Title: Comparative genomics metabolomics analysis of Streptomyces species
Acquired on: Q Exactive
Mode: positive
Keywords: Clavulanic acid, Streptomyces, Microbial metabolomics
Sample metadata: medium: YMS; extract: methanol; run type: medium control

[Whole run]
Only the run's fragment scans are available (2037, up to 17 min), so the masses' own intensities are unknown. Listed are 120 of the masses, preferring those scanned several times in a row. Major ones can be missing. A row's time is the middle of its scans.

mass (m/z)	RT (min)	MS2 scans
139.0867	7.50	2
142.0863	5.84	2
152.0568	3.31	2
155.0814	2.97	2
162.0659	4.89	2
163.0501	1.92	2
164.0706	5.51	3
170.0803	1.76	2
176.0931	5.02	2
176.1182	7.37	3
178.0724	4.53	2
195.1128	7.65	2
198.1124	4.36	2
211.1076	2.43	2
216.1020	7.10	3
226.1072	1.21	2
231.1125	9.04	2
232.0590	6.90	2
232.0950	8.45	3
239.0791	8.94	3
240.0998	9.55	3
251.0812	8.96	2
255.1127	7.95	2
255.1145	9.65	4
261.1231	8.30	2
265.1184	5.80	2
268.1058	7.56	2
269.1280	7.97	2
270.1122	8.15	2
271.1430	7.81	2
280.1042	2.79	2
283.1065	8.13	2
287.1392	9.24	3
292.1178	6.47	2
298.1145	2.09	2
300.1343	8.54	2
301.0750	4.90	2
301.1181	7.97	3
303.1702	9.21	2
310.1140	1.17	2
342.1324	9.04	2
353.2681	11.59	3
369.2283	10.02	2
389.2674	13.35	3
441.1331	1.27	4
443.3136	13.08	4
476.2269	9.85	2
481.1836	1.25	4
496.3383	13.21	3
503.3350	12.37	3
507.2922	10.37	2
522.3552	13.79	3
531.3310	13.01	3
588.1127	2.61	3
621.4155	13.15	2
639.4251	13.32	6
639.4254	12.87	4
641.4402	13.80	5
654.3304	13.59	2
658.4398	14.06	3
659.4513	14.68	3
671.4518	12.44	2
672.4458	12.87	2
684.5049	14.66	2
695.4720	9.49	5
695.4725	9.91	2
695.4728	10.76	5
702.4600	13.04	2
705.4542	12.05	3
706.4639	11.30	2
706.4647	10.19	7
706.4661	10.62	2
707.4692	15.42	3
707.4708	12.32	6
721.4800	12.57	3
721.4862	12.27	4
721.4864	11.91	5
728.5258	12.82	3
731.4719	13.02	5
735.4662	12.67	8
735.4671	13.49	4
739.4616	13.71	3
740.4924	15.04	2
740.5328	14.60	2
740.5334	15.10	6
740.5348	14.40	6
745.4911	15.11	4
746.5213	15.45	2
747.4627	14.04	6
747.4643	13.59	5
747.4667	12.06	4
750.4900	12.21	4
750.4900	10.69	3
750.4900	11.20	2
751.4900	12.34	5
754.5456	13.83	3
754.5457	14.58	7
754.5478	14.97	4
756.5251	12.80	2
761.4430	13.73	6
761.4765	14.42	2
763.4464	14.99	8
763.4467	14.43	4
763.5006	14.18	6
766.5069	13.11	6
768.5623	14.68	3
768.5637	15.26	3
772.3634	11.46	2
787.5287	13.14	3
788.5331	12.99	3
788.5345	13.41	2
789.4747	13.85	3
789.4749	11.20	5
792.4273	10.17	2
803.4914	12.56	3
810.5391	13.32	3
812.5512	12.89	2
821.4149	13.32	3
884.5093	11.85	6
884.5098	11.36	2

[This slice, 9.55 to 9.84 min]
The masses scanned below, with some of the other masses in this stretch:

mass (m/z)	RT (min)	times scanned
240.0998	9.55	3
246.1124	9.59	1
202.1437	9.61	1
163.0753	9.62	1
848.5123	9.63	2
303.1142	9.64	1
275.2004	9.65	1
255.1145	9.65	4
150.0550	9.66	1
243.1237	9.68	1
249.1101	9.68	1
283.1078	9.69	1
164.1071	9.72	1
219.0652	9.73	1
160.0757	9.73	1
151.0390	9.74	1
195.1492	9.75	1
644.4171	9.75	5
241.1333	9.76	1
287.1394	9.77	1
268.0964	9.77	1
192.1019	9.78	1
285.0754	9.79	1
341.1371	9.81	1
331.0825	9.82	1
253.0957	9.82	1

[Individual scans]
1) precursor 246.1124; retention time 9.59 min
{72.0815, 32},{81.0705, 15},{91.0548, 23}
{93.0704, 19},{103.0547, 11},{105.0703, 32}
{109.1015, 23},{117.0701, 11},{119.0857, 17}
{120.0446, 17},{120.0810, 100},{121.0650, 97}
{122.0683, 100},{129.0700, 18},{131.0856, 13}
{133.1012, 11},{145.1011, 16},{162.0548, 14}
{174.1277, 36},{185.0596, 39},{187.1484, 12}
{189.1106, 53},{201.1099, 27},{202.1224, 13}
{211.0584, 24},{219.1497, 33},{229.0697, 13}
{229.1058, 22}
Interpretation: Best ion formula, uncertain: C14H16NO3+.
Peaks:
  m/z 202.1224 C13H16NO+ (CO2 lost)
  m/z 185.0596 C12H9O2+ (C2H7NO lost)
  m/z 174.1277 C12H16N+ (C2O3 lost)
  m/z 162.0548 C9H8NO2+ (C5H8O lost)
  m/z 145.1011 C11H13+ (C3H3NO3 lost)
  m/z 133.1012 C10H13+ (C4H3NO3 lost)
  m/z 131.0856 C10H11+ (C4H5NO3 lost)
  m/z 129.0700 C10H9+ (C4H7NO3 lost)
  m/z 121.0650 C8H9O+ (C6H7NO2 lost)
  m/z 120.0810 C8H10N+ (C6H6O3 lost)
  m/z 120.0446 C7H6NO+ (C7H10O2 lost)
  m/z 119.0857 C9H11+ (C5H5NO3 lost)
  m/z 117.0701 C9H9+ (C5H7NO3 lost)
  m/z 109.1015 C8H13+ (C6H3NO3 lost)
  m/z 105.0703 C8H9+ (C6H7NO3 lost)
  m/z 103.0547 C8H7+ (C6H9NO3 lost)
  m/z 93.0704 C7H9+ (C7H7NO3 lost)
  m/z 91.0548 C7H7+ (C7H9NO3 lost)
  m/z 81.0705 C6H9+ (C8H7NO3 lost)
  m/z 72.0815 C4H10N+ (C10H6O3 lost)

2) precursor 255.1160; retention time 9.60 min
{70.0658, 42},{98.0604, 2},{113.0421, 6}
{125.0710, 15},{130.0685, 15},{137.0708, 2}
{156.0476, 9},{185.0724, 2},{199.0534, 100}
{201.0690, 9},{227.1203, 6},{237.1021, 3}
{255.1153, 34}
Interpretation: Composition C12H19N2O2S+; not identified further. Likely class: Carboxylic acids and derivatives.
Peaks:
  m/z 255.1153 C12H19N2O2S+ (precursor)
  m/z 201.0690 C8H13N2O2S+ (C4H6 lost)
  m/z 199.0534 C8H11N2O2S+ (C4H8 lost)
  m/z 156.0476 C7H10NOS+ (C5H9NO lost)
  m/z 130.0685 C6H12NS+ (C6H7NO2 lost)
  m/z 125.0710 C6H9N2O+ (C6H10OS lost)
  m/z 113.0421 C6H9S+ (C6H10N2O2 lost)
  m/z 70.0658 C4H8N+ (C8H11NO2S lost)

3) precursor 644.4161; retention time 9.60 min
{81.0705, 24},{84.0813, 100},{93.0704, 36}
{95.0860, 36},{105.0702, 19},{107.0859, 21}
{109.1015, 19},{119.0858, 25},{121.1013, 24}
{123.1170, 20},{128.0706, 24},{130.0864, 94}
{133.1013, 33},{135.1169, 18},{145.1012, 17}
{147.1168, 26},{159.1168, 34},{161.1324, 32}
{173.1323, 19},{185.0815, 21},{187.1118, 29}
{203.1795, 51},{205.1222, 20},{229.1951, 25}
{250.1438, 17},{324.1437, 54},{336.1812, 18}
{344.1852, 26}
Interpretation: Composition C37H58NO8+; not identified further.
Peaks:
  m/z 344.1852 C20H26NO4+
  m/z 336.1812 C18H26NO5+
  m/z 324.1437 C16H22NO6+
  m/z 250.1438 C14H20NO3+
  m/z 229.1951 C17H25+
  m/z 205.1222 C13H17O2+
  m/z 203.1795 C15H23+
  m/z 187.1118 C13H15O+
  m/z 185.0815 C9H13O4+
  m/z 173.1323 C13H17+
  m/z 161.1324 C12H17+
  m/z 159.1168 C12H15+
  m/z 147.1168 C11H15+
  m/z 145.1012 C11H13+
  m/z 135.1169 C10H15+
  m/z 133.1013 C10H13+
  m/z 130.0864 C6H12NO2+
  m/z 128.0706 C6H10NO2+
  m/z 123.1170 C9H15+
  m/z 121.1013 C9H13+
  m/z 119.0858 C9H11+
  m/z 109.1015 C8H13+
  m/z 107.0859 C8H11+
  m/z 105.0702 C8H9+
  m/z 95.0860 C7H11+
  m/z 93.0704 C7H9+
  m/z 84.0813 C5H10N+
  m/z 81.0705 C6H9+

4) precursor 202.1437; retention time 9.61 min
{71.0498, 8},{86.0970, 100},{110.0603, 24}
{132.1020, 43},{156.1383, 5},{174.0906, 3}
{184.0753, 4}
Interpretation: Likely formula C10H19NO3 ([M+H]+, ion C10H20NO3+). Likely class: Carboxylic acids and derivatives.
Peaks:
  m/z 156.1383 C9H18NO+ (CH2O2 lost)
  m/z 132.1020 C6H14NO2+ (C4H6O lost)
  m/z 110.0603 C6H8NO+
  m/z 86.0970 C5H12N+ (C5H8O3 lost)
  m/z 71.0498 C4H7O+ (C6H13NO2 lost)

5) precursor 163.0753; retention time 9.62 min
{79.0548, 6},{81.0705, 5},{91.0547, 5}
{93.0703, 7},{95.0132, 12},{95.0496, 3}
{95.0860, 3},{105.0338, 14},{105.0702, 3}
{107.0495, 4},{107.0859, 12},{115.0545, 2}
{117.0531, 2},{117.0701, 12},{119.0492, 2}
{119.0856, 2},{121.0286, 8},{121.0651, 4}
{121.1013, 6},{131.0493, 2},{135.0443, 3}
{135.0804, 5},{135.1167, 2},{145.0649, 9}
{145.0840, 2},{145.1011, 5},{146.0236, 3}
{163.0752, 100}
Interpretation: Composition C10H11O2+; not identified further.
Peaks:
  m/z 163.0752 C10H11O2+ (precursor)
  m/z 145.0649 C10H9O+ (H2O lost)
  m/z 135.0804 C9H11O+ (CO lost)
  m/z 135.0443 C8H7O2+ (C2H4 lost)
  m/z 131.0493 C9H7O+ (CH4O lost)
  m/z 121.0651 C8H9O+ (C2H2O lost)
  m/z 121.0286 C7H5O2+ (C3H6 lost)
  m/z 119.0856 C9H11+ (CO2 lost)
  m/z 119.0492 C8H7O+ (C2H4O lost)
  m/z 117.0701 C9H9+ (CH2O2 lost)
  m/z 115.0545 C9H7+ (CH4O2 lost)
  m/z 107.0859 C8H11+ (C2O2 lost)
  m/z 107.0495 C7H7O+ (C3H4O lost)
  m/z 105.0702 C8H9+ (C2H2O2 lost)
  m/z 105.0338 C7H5O+ (C3H6O lost)
  m/z 95.0496 C6H7O+ (C4H4O lost)
  m/z 95.0132 C5H3O2+ (C5H8 lost)
  m/z 93.0703 C7H9+ (C3H2O2 lost)
  m/z 91.0547 C7H7+ (C3H4O2 lost)
  m/z 81.0705 C6H9+ (C4H2O2 lost)
  m/z 79.0548 C6H7+ (C4H4O2 lost)

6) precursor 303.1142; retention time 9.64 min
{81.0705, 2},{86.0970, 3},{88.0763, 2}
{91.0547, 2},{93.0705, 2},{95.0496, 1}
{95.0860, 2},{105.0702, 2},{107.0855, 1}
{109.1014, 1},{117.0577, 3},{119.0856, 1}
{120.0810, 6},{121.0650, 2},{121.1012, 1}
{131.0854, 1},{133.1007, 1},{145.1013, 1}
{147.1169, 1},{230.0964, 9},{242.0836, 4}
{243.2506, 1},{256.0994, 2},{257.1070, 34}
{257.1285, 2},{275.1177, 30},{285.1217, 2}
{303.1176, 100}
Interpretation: Small ions: 120.0810 C8H10N+, 105.0702 C8H9+, 95.0860 C7H11+, 91.0547 C7H7+, 86.0970 C5H12N+, 81.0705 C6H9+. Possible markers: 120.0810 (phenylalanine immonium). No formula scored well. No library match.

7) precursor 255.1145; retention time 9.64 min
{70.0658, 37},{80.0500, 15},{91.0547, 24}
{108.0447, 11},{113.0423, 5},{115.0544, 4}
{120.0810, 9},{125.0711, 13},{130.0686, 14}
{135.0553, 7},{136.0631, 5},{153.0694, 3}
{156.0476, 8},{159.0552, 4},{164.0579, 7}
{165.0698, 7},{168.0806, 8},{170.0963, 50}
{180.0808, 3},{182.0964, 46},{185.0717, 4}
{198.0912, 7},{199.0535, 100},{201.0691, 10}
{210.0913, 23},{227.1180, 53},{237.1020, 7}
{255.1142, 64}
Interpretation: Small ions: 170.0963 C12H12N+, 125.0711 C6H9N2O+, 120.0810 C8H10N+, 108.0447 C6H6NO+, 91.0547 C7H7+, 80.0500 C5H6N+, 70.0658 C4H8N+. Possible markers: 91.0547 (benzyl or tropylium), 70.0658 (proline immonium). No formula scored well. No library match.

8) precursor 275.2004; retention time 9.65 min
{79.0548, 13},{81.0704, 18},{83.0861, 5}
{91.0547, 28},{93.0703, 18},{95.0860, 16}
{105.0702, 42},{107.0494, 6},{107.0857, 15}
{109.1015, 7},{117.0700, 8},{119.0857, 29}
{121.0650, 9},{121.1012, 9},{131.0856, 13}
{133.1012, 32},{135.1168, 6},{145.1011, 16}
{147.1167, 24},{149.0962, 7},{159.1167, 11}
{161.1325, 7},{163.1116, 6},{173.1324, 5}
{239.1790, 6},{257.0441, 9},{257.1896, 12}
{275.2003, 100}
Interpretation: Composition C18H27O2+; not identified further. Likely class: Fatty Acyls.
Peaks:
  m/z 275.2003 C18H27O2+ (precursor)
  m/z 257.1896 C18H25O+ (H2O lost)
  m/z 239.1790 C18H23+ (2 H2O lost)
  m/z 173.1324 C13H17+ (C5H10O2 lost)
  m/z 163.1116 C11H15O+ (C7H12O lost)
  m/z 161.1325 C12H17+ (C6H10O2 lost)
  m/z 159.1167 C12H15+ (C6H12O2 lost)
  m/z 149.0962 C10H13O+ (C8H14O lost)
  m/z 147.1167 C11H15+ (C7H12O2 lost)
  m/z 145.1011 C11H13+ (C7H14O2 lost)
  m/z 135.1168 C10H15+ (C8H12O2 lost)
  m/z 133.1012 C10H13+ (C8H14O2 lost)
  m/z 131.0856 C10H11+ (C8H16O2 lost)
  m/z 121.1012 C9H13+ (C9H14O2 lost)
  m/z 121.0650 C8H9O+ (C10H18O lost)
  m/z 119.0857 C9H11+ (C9H16O2 lost)
  m/z 117.0700 C9H9+ (C9H18O2 lost)
  m/z 109.1015 C8H13+ (C10H14O2 lost)
  m/z 107.0857 C8H11+ (C10H16O2 lost)
  m/z 107.0494 C7H7O+ (C11H20O lost)
  m/z 105.0702 C8H9+ (C10H18O2 lost)
  m/z 95.0860 C7H11+ (C11H16O2 lost)
  m/z 93.0703 C7H9+ (C11H18O2 lost)
  m/z 91.0547 C7H7+ (C11H20O2 lost)
  m/z 83.0861 C6H11+ (C12H16O2 lost)
  m/z 81.0704 C6H9+ (C12H18O2 lost)
  m/z 79.0548 C6H7+ (C12H20O2 lost)

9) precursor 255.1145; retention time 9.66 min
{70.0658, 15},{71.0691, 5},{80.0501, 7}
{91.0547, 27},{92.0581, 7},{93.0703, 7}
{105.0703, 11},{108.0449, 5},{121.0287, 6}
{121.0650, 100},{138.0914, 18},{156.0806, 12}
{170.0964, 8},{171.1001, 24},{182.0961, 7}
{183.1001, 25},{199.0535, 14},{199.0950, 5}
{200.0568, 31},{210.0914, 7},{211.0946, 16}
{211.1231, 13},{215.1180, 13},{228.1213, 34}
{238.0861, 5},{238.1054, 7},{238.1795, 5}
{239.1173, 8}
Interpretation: Small ions: 170.0964 C12H12N+, 156.0806 C11H10N+, 138.0914 C8H12NO+, 121.0650 C8H9O+, 105.0703 C8H9+, 93.0703 C7H9+, 91.0547 C7H7+, 80.0501 C5H6N+. Possible markers: 91.0547 (benzyl or tropylium). No formula scored well. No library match.

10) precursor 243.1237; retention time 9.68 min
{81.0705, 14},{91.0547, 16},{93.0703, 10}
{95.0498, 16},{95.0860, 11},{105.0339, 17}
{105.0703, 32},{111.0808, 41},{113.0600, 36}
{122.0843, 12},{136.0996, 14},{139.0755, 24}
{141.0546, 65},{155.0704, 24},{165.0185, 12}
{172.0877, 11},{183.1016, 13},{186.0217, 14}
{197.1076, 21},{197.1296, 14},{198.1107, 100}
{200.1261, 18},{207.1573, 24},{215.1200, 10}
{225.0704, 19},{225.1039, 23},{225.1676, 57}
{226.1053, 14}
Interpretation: Losses from the precursor: C5H8O4 to 111.0808, C6H10O5 to 81.0705. Small ions: 172.0877 C10H10N3+, 155.0704 C8H11O3+, 141.0546 C7H9O3+, 113.0600 C6H9O2+, 111.0808 C7H11O+, 105.0703 C8H9+, 95.0860 C7H11+, 95.0498 C6H7O+, 93.0703 C7H9+, 91.0547 C7H7+, 81.0705 C6H9+. Possible markers: 91.0547 (benzyl or tropylium). No formula scored well. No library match.

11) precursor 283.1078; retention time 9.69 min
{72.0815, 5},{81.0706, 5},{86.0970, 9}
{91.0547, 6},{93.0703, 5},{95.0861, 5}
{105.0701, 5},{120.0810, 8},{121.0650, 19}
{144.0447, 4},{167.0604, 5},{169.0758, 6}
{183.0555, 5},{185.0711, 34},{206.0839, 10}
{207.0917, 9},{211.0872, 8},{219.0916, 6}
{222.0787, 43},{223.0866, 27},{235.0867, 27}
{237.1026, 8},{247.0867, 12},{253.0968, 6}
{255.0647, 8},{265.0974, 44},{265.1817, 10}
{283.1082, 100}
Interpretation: Likely formula C16H14N2O3 ([M+H]+, ion C16H15N2O3+).
Peaks:
  m/z 283.1082 C16H15N2O3+ (precursor)
  m/z 265.0974 C16H13N2O2+ (H2O lost)
  m/z 253.0968 C15H13N2O2+ (CH2O lost)
  m/z 247.0867 C16H11N2O+ (2 H2O lost)
  m/z 237.1026 C15H13N2O+ (CH2O2 lost)
  m/z 235.0867 C15H11N2O+ (CH4O2 lost)
  m/z 223.0866 C14H11N2O+ (C2H4O2 lost)
  m/z 222.0787 C14H10N2O+•
  m/z 219.0916 C15H11N2+ (CH2O2 + H2O lost)
  m/z 211.0872 C13H11N2O+ (C3H4O2 lost)
  m/z 207.0917 C14H11N2+ (C2H4O3 lost)
  m/z 206.0839 C14H10N2+•
  m/z 185.0711 C11H9N2O+ (C5H6O2 lost)
  m/z 183.0555 C11H7N2O+ (C5H8O2 lost)
  m/z 169.0758 C11H9N2+ (C5H6O3 lost)
  m/z 167.0604 C11H7N2+ (C5H8O3 lost)
  m/z 144.0447 C9H6NO+ (C7H9NO2 lost)
  m/z 121.0650 C8H9O+ (C8H6N2O2 lost)
  m/z 120.0810 C8H10N+ (C8H5NO3 lost)
  m/z 105.0701 C8H9+ (C8H6N2O3 lost)
  m/z 93.0703 C7H9+ (C9H6N2O3 lost)
  m/z 91.0547 C7H7+ (C9H8N2O3 lost)
  m/z 81.0706 C6H9+
Possible structures (probability):
  O=C(CO)CCC(=O)c1nccc2c1[nH]c1ccccc12 as [M+H]+ (in silico), p=0.13
  3,4,5-trihydroxy-1-(9H-pyrido[3,4-b]indol-1-yl)pentan-1-one, O=C(CC(O)C(O)CO)c1nccc2c1[nH]c1ccccc12 as [M+H-H2O]+, p=0.07
  OCC(O)C1C=C(O)c2nccc3c4ccccc4n1c23 as [M+H]+ (in silico), p=0.03
  none of these, p=0.77

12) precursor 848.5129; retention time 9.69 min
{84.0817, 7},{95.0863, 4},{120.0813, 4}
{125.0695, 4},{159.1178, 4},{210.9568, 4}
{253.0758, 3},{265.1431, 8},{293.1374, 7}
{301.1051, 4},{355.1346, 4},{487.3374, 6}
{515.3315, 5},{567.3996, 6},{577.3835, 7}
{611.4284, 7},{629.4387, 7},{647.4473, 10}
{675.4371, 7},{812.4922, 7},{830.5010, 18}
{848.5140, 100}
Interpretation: Losses from the precursor: 2 H2O to 812.4922. Small ions: 120.0813 C8H10N+. Possible markers: 120.0813 (phenylalanine immonium). No formula scored well. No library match.

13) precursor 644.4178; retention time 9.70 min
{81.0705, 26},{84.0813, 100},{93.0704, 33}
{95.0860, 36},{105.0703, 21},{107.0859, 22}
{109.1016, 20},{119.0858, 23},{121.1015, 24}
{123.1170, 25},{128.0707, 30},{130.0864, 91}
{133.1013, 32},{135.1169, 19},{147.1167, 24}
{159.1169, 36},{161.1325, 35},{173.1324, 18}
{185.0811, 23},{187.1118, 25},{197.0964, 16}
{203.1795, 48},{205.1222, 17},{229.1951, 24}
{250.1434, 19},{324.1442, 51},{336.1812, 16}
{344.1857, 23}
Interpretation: Composition C37H58NO8+; not identified further.
Peaks:
  m/z 344.1857 C20H26NO4+
  m/z 336.1812 C18H26NO5+
  m/z 324.1442 C16H22NO6+
  m/z 250.1434 C14H20NO3+
  m/z 229.1951 C17H25+
  m/z 205.1222 C13H17O2+
  m/z 203.1795 C15H23+
  m/z 197.0964 C14H13O+
  m/z 187.1118 C13H15O+
  m/z 185.0811 C9H13O4+
  m/z 173.1324 C13H17+
  m/z 161.1325 C12H17+
  m/z 159.1169 C12H15+
  m/z 147.1167 C11H15+
  m/z 135.1169 C10H15+
  m/z 133.1013 C10H13+
  m/z 130.0864 C6H12NO2+
  m/z 128.0707 C6H10NO2+
  m/z 123.1170 C9H15+
  m/z 121.1015 C9H13+
  m/z 119.0858 C9H11+
  m/z 109.1016 C8H13+
  m/z 107.0859 C8H11+
  m/z 105.0703 C8H9+
  m/z 95.0860 C7H11+
  m/z 93.0704 C7H9+
  m/z 84.0813 C5H10N+
  m/z 81.0705 C6H9+

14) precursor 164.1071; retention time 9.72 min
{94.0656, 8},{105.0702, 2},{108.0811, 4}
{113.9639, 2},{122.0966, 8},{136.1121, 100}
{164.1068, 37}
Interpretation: Composition C10H14NO+; not identified further.
Peaks:
  m/z 164.1068 C10H14NO+ (precursor)
  m/z 136.1121 C9H14N+ (CO lost)
  m/z 122.0966 C8H12N+ (C2H2O lost)
  m/z 108.0811 C7H10N+ (C3H4O lost)
  m/z 94.0656 C6H8N+ (C4H6O lost)

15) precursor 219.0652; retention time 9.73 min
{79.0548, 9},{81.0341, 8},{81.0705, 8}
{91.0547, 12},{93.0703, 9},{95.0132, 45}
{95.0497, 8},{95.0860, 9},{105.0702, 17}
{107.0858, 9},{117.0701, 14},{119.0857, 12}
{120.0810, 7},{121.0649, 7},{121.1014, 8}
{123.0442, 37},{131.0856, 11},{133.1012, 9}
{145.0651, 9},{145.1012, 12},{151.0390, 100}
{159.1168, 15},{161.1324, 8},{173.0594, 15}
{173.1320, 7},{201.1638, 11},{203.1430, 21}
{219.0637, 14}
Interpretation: Likely formula C12H10O4 ([M+H]+, ion C12H11O4+).
Peaks:
  m/z 219.0637 C12H11O4+ (precursor)
  m/z 173.0594 C11H9O2+ (CH2O2 lost)
  m/z 151.0390 C8H7O3+ (C4H4O lost)
  m/z 145.0651 C10H9O+ (C2H2O3 lost)
  m/z 131.0856 C10H11+ (C2O4 lost)
  m/z 123.0442 C7H7O2+ (C5H4O2 lost)
  m/z 121.0649 C8H9O+ (C4H2O3 lost)
  m/z 119.0857 C9H11+ (C3O4 lost)
  m/z 117.0701 C9H9+ (C3H2O4 lost)
  m/z 105.0702 C8H9+ (C4H2O4 lost)
  m/z 95.0497 C6H7O+ (C6H4O3 lost)
  m/z 95.0132 C5H3O2+ (C7H8O2 lost)
  m/z 91.0547 C7H7+ (C5H4O4 lost)
  m/z 81.0341 C5H5O+ (C7H6O3 lost)
  m/z 79.0548 C6H7+ (C6H4O4 lost)
Possible structures for C12H10O4 [M+H]+ (probability):
  1,4-bis(furan-2-yl)butane-1,4-dione, O=C(CCC(=O)c1ccco1)c1ccco1, p=0.43
  1,4-bis(furan-3-yl)butane-1,4-dione, O=C(CCC(=O)c1ccoc1)c1ccoc1, p=0.05
  CC(C(=O)c1ccco1)=C(O)c1ccco1 (in silico), p=0.03
  none of these, p=0.49

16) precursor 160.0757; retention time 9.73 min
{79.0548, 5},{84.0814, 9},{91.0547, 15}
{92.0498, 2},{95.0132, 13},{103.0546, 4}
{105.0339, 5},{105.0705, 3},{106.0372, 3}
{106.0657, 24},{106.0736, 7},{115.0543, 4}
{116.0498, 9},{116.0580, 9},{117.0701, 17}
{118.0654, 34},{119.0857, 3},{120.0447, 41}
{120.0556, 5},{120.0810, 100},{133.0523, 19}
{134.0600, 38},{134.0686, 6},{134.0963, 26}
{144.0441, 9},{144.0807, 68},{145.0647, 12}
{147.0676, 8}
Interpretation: Composition C10H10NO+; not identified further.
Peaks:
  m/z 144.0441 C9H6NO+ (CH4 lost)
  m/z 134.0600 C8H8NO+ (C2H2 lost)
  m/z 133.0523 C8H7NO+•
  m/z 120.0447 C7H6NO+ (C3H4 lost)
  m/z 118.0654 C8H8N+ (C2H2O lost)
  m/z 117.0701 C9H9+ (HNCO lost)
  m/z 116.0498 C8H6N+ (C2H4O lost)
  m/z 106.0657 C7H8N+ (C3H2O lost)
  m/z 105.0339 C7H5O+ (C3H5N lost)
  m/z 91.0547 C7H7+ (C3H3NO lost)
  m/z 79.0548 C6H7+ (C4H3NO lost)

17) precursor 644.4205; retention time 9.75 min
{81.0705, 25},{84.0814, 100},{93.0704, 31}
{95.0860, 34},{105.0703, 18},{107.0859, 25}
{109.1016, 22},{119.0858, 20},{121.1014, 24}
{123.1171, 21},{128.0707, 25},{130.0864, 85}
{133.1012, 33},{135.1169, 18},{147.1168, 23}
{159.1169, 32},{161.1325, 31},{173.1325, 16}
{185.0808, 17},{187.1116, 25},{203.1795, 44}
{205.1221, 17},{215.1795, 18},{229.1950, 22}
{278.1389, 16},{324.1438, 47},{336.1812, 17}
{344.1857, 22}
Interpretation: Formula candidates: C30H62NO13+ 0.74. Under C30H62NO13+: fragment formulas: 344.1857 C20H26NO4+, 336.1812 C18H26NO5+, 324.1438 C16H22NO6+, 278.1389 C15H20NO4+, 229.1950 C17H25+, 215.1795 C16H23+, 205.1221 C13H17O2+, 203.1795 C15H23+, 187.1116 C13H15O+, 185.0808 C9H13O4+, 173.1325 C13H17+, 161.1325 C12H17+, 159.1169 C12H15+, 147.1168 C11H15+, 135.1169 C10H15+, 133.1012 C10H13+, 123.1171 C9H15+, 121.1014 C9H13+, 119.0858 C9H11+, 109.1016 C8H13+, 107.0859 C8H11+, 105.0703 C8H9+, 95.0860 C7H11+, 93.0704 C7H9+, 81.0705 C6H9+. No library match.

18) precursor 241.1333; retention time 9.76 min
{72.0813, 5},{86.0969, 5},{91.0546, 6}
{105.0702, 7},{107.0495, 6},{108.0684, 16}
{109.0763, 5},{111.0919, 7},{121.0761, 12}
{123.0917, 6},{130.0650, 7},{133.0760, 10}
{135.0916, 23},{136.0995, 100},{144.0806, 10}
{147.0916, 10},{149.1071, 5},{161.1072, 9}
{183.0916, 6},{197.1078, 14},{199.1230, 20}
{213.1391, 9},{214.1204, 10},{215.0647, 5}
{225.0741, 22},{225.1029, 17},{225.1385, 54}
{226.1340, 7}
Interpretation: Likely formula C15H16N2O ([M+H]+, ion C15H17N2O+).
Peaks:
  m/z 225.1029 C14H13N2O+ (CH4 lost)
  m/z 213.1391 C14H17N2+ (CO lost)
  m/z 199.1230 C13H15N2+ (C2H2O lost)
  m/z 197.1078 C13H13N2+ (C2H4O lost)
  m/z 183.0916 C12H11N2+ (C3H6O lost)
  m/z 161.1072 C10H13N2+ (C5H4O lost)
  m/z 149.1071 C9H13N2+ (C6H4O lost)
  m/z 147.0916 C9H11N2+ (C6H6O lost)
  m/z 144.0806 C10H10N+ (C5H7NO lost)
  m/z 136.0995 C8H12N2+•
  m/z 135.0916 C8H11N2+ (C7H6O lost)
  m/z 133.0760 C8H9N2+ (C7H8O lost)
  m/z 130.0650 C9H8N+ (C6H9NO lost)
  m/z 123.0917 C7H11N2+ (C8H6O lost)
  m/z 121.0761 C7H9N2+ (C8H8O lost)
  m/z 111.0919 C6H11N2+ (C9H6O lost)
  m/z 109.0763 C6H9N2+ (C9H8O lost)
  m/z 108.0684 C6H8N2+•
  m/z 107.0495 C7H7O+ (C8H10N2 lost)
  m/z 105.0702 C8H9+ (C7H8N2O lost)
  m/z 91.0546 C7H7+ (C8H10N2O lost)
  m/z 86.0969 C5H12N+ (C10H5NO lost)
  m/z 72.0813 C4H10N+ (C11H7NO lost)
Possible structures for C15H16N2O [M+H]+ (probability):
  4-(1,3-dimethyl-2H-benzimidazol-2-yl)phenol, CN1c2ccccc2N(C)C1c1ccc(O)cc1, p=0.10
  none of these, p=0.90

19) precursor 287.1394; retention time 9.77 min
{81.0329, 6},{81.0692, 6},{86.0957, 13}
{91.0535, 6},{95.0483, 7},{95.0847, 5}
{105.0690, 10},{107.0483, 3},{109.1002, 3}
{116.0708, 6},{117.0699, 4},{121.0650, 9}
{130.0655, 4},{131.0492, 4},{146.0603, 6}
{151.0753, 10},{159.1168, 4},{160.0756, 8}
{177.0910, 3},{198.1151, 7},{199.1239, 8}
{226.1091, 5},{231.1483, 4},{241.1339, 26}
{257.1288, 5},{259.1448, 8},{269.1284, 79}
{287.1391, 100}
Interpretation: Likely formula C16H18N2O3 ([M+H]+, ion C16H19N2O3+). This scan alone may not settle the call.
Peaks:
  m/z 287.1391 C16H19N2O3+ (precursor)
  m/z 269.1284 C16H17N2O2+ (H2O lost)
  m/z 259.1448 C15H19N2O2+ (CO lost)
  m/z 257.1288 C15H17N2O2+ (CH2O lost)
  m/z 241.1339 C15H17N2O+ (CH2O2 lost)
  m/z 199.1239 C13H15N2+ (C3H4O3 lost)
  m/z 177.0910 C11H13O2+ (C5H6N2O lost)
  m/z 160.0756 C10H10NO+ (C6H9NO2 lost)
  m/z 159.1168 C12H15+ (C4H4N2O3 lost)
  m/z 151.0753 C9H11O2+ (C7H8N2O lost)
  m/z 146.0603 C9H8NO+ (C7H11NO2 lost)
  m/z 131.0492 C9H7O+ (C7H12N2O2 lost)
  m/z 130.0655 C9H8N+ (C7H11NO3 lost)
  m/z 121.0650 C8H9O+ (C8H10N2O2 lost)
  m/z 117.0699 C9H9+ (C7H10N2O3 lost)
  m/z 116.0708 C5H10NO2+ (C11H9NO lost)
  m/z 95.0847 C7H11+ (C9H8N2O3 lost)
  m/z 95.0483 C6H7O+ (C10H12N2O2 lost)
  m/z 91.0535 C7H7+ (C9H12N2O3 lost)
  m/z 86.0957 C5H12N+
  m/z 81.0692 C6H9+
  m/z 81.0329 C5H5O+

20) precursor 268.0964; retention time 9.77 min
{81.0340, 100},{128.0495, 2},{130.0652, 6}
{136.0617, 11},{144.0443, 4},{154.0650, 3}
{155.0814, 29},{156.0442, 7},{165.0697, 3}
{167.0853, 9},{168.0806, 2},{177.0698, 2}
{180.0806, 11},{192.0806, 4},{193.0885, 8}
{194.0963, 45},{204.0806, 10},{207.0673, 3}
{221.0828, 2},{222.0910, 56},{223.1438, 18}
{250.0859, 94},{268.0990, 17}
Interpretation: Likely formula C16H13NO3 ([M+H]+, ion C16H14NO3+).
Peaks:
  m/z 268.0990 C16H14NO3+ (precursor)
  m/z 250.0859 C16H12NO2+ (H2O lost)
  m/z 222.0910 C15H12NO+ (CH2O2 lost)
  m/z 204.0806 C15H10N+ (CH2O2 + H2O lost)
  m/z 194.0963 C14H12N+ (C2H2O3 lost)
  m/z 180.0806 C13H10N+ (C3H4O3 lost)
  m/z 167.0853 C13H11+ (C3H3NO3 lost)
  m/z 156.0442 C10H6NO+ (C6H8O2 lost)
  m/z 144.0443 C9H6NO+ (C7H8O2 lost)
  m/z 130.0652 C9H8N+ (C7H6O3 lost)
  m/z 81.0340 C5H5O+ (C11H9NO2 lost)

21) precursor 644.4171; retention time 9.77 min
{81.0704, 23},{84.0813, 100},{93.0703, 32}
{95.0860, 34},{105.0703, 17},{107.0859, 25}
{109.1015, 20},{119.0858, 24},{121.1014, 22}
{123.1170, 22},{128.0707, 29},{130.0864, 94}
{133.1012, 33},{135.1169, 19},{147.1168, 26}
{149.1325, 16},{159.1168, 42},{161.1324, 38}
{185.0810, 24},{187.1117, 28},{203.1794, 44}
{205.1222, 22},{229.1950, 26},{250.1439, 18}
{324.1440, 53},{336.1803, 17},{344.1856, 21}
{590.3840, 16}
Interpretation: Composition C37H58NO8+; not identified further.
Peaks:
  m/z 590.3840 C37H52NO5+ (3 H2O lost)
  m/z 344.1856 C20H26NO4+
  m/z 336.1803 C18H26NO5+
  m/z 324.1440 C16H22NO6+
  m/z 250.1439 C14H20NO3+
  m/z 229.1950 C17H25+
  m/z 205.1222 C13H17O2+
  m/z 203.1794 C15H23+
  m/z 187.1117 C13H15O+
  m/z 185.0810 C9H13O4+
  m/z 161.1324 C12H17+
  m/z 159.1168 C12H15+
  m/z 149.1325 C11H17+
  m/z 147.1168 C11H15+
  m/z 135.1169 C10H15+
  m/z 133.1012 C10H13+
  m/z 130.0864 C6H12NO2+
  m/z 128.0707 C6H10NO2+
  m/z 123.1170 C9H15+
  m/z 121.1014 C9H13+
  m/z 119.0858 C9H11+
  m/z 109.1015 C8H13+
  m/z 107.0859 C8H11+
  m/z 105.0703 C8H9+
  m/z 95.0860 C7H11+
  m/z 93.0703 C7H9+
  m/z 84.0813 C5H10N+
  m/z 81.0704 C6H9+

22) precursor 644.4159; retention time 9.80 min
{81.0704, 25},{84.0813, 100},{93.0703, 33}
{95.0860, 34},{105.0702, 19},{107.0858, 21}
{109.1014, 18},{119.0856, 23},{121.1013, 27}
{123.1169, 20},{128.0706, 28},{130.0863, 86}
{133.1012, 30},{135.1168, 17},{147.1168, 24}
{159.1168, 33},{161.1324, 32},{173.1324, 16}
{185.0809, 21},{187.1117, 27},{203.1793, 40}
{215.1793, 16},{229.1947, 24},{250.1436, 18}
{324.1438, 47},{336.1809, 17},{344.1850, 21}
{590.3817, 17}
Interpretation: Composition C37H58NO8+; not identified further.
Peaks:
  m/z 590.3817 C34H54O8+•
  m/z 336.1809 C18H26NO5+
  m/z 324.1438 C16H22NO6+
  m/z 250.1436 C14H20NO3+
  m/z 229.1947 C17H25+
  m/z 215.1793 C16H23+
  m/z 203.1793 C15H23+
  m/z 187.1117 C13H15O+
  m/z 185.0809 C9H13O4+
  m/z 173.1324 C13H17+
  m/z 161.1324 C12H17+
  m/z 159.1168 C12H15+
  m/z 147.1168 C11H15+
  m/z 135.1168 C10H15+
  m/z 133.1012 C10H13+
  m/z 130.0863 C6H12NO2+
  m/z 128.0706 C6H10NO2+
  m/z 123.1169 C9H15+
  m/z 121.1013 C9H13+
  m/z 119.0856 C9H11+
  m/z 109.1014 C8H13+
  m/z 107.0858 C8H11+
  m/z 105.0702 C8H9+
  m/z 95.0860 C7H11+
  m/z 93.0703 C7H9+
  m/z 84.0813 C5H10N+
  m/z 81.0704 C6H9+

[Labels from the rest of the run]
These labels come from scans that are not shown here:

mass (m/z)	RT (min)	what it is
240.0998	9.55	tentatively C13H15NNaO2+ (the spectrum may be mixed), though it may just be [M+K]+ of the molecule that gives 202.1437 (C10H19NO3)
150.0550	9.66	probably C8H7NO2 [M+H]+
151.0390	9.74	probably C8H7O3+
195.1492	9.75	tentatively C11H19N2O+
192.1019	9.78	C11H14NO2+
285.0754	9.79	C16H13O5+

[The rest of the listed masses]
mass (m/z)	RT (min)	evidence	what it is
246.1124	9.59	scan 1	tentatively C14H16NO3+
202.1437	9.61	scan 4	probably C10H19NO3 [M+H]+
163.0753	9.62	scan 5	C10H11O2+
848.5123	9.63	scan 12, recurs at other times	not assigned (perhaps background, or a peak's tail)
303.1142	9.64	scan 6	not assigned
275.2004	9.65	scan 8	C18H27O2+
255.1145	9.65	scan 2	C12H19N2O2S+
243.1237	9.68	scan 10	not assigned
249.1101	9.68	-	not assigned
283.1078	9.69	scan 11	probably C16H14N2O3 [M+H]+
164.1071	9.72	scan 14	C10H14NO+
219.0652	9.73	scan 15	probably C12H10O4 [M+H]+
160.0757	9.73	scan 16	C10H10NO+
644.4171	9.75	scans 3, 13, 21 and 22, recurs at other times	C37H58NO8+ (perhaps background, or a peak's tail)
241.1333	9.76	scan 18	probably C15H16N2O [M+H]+
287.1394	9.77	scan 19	probably C16H18N2O3 [M+H]+
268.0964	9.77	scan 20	probably C16H13NO3 [M+H]+
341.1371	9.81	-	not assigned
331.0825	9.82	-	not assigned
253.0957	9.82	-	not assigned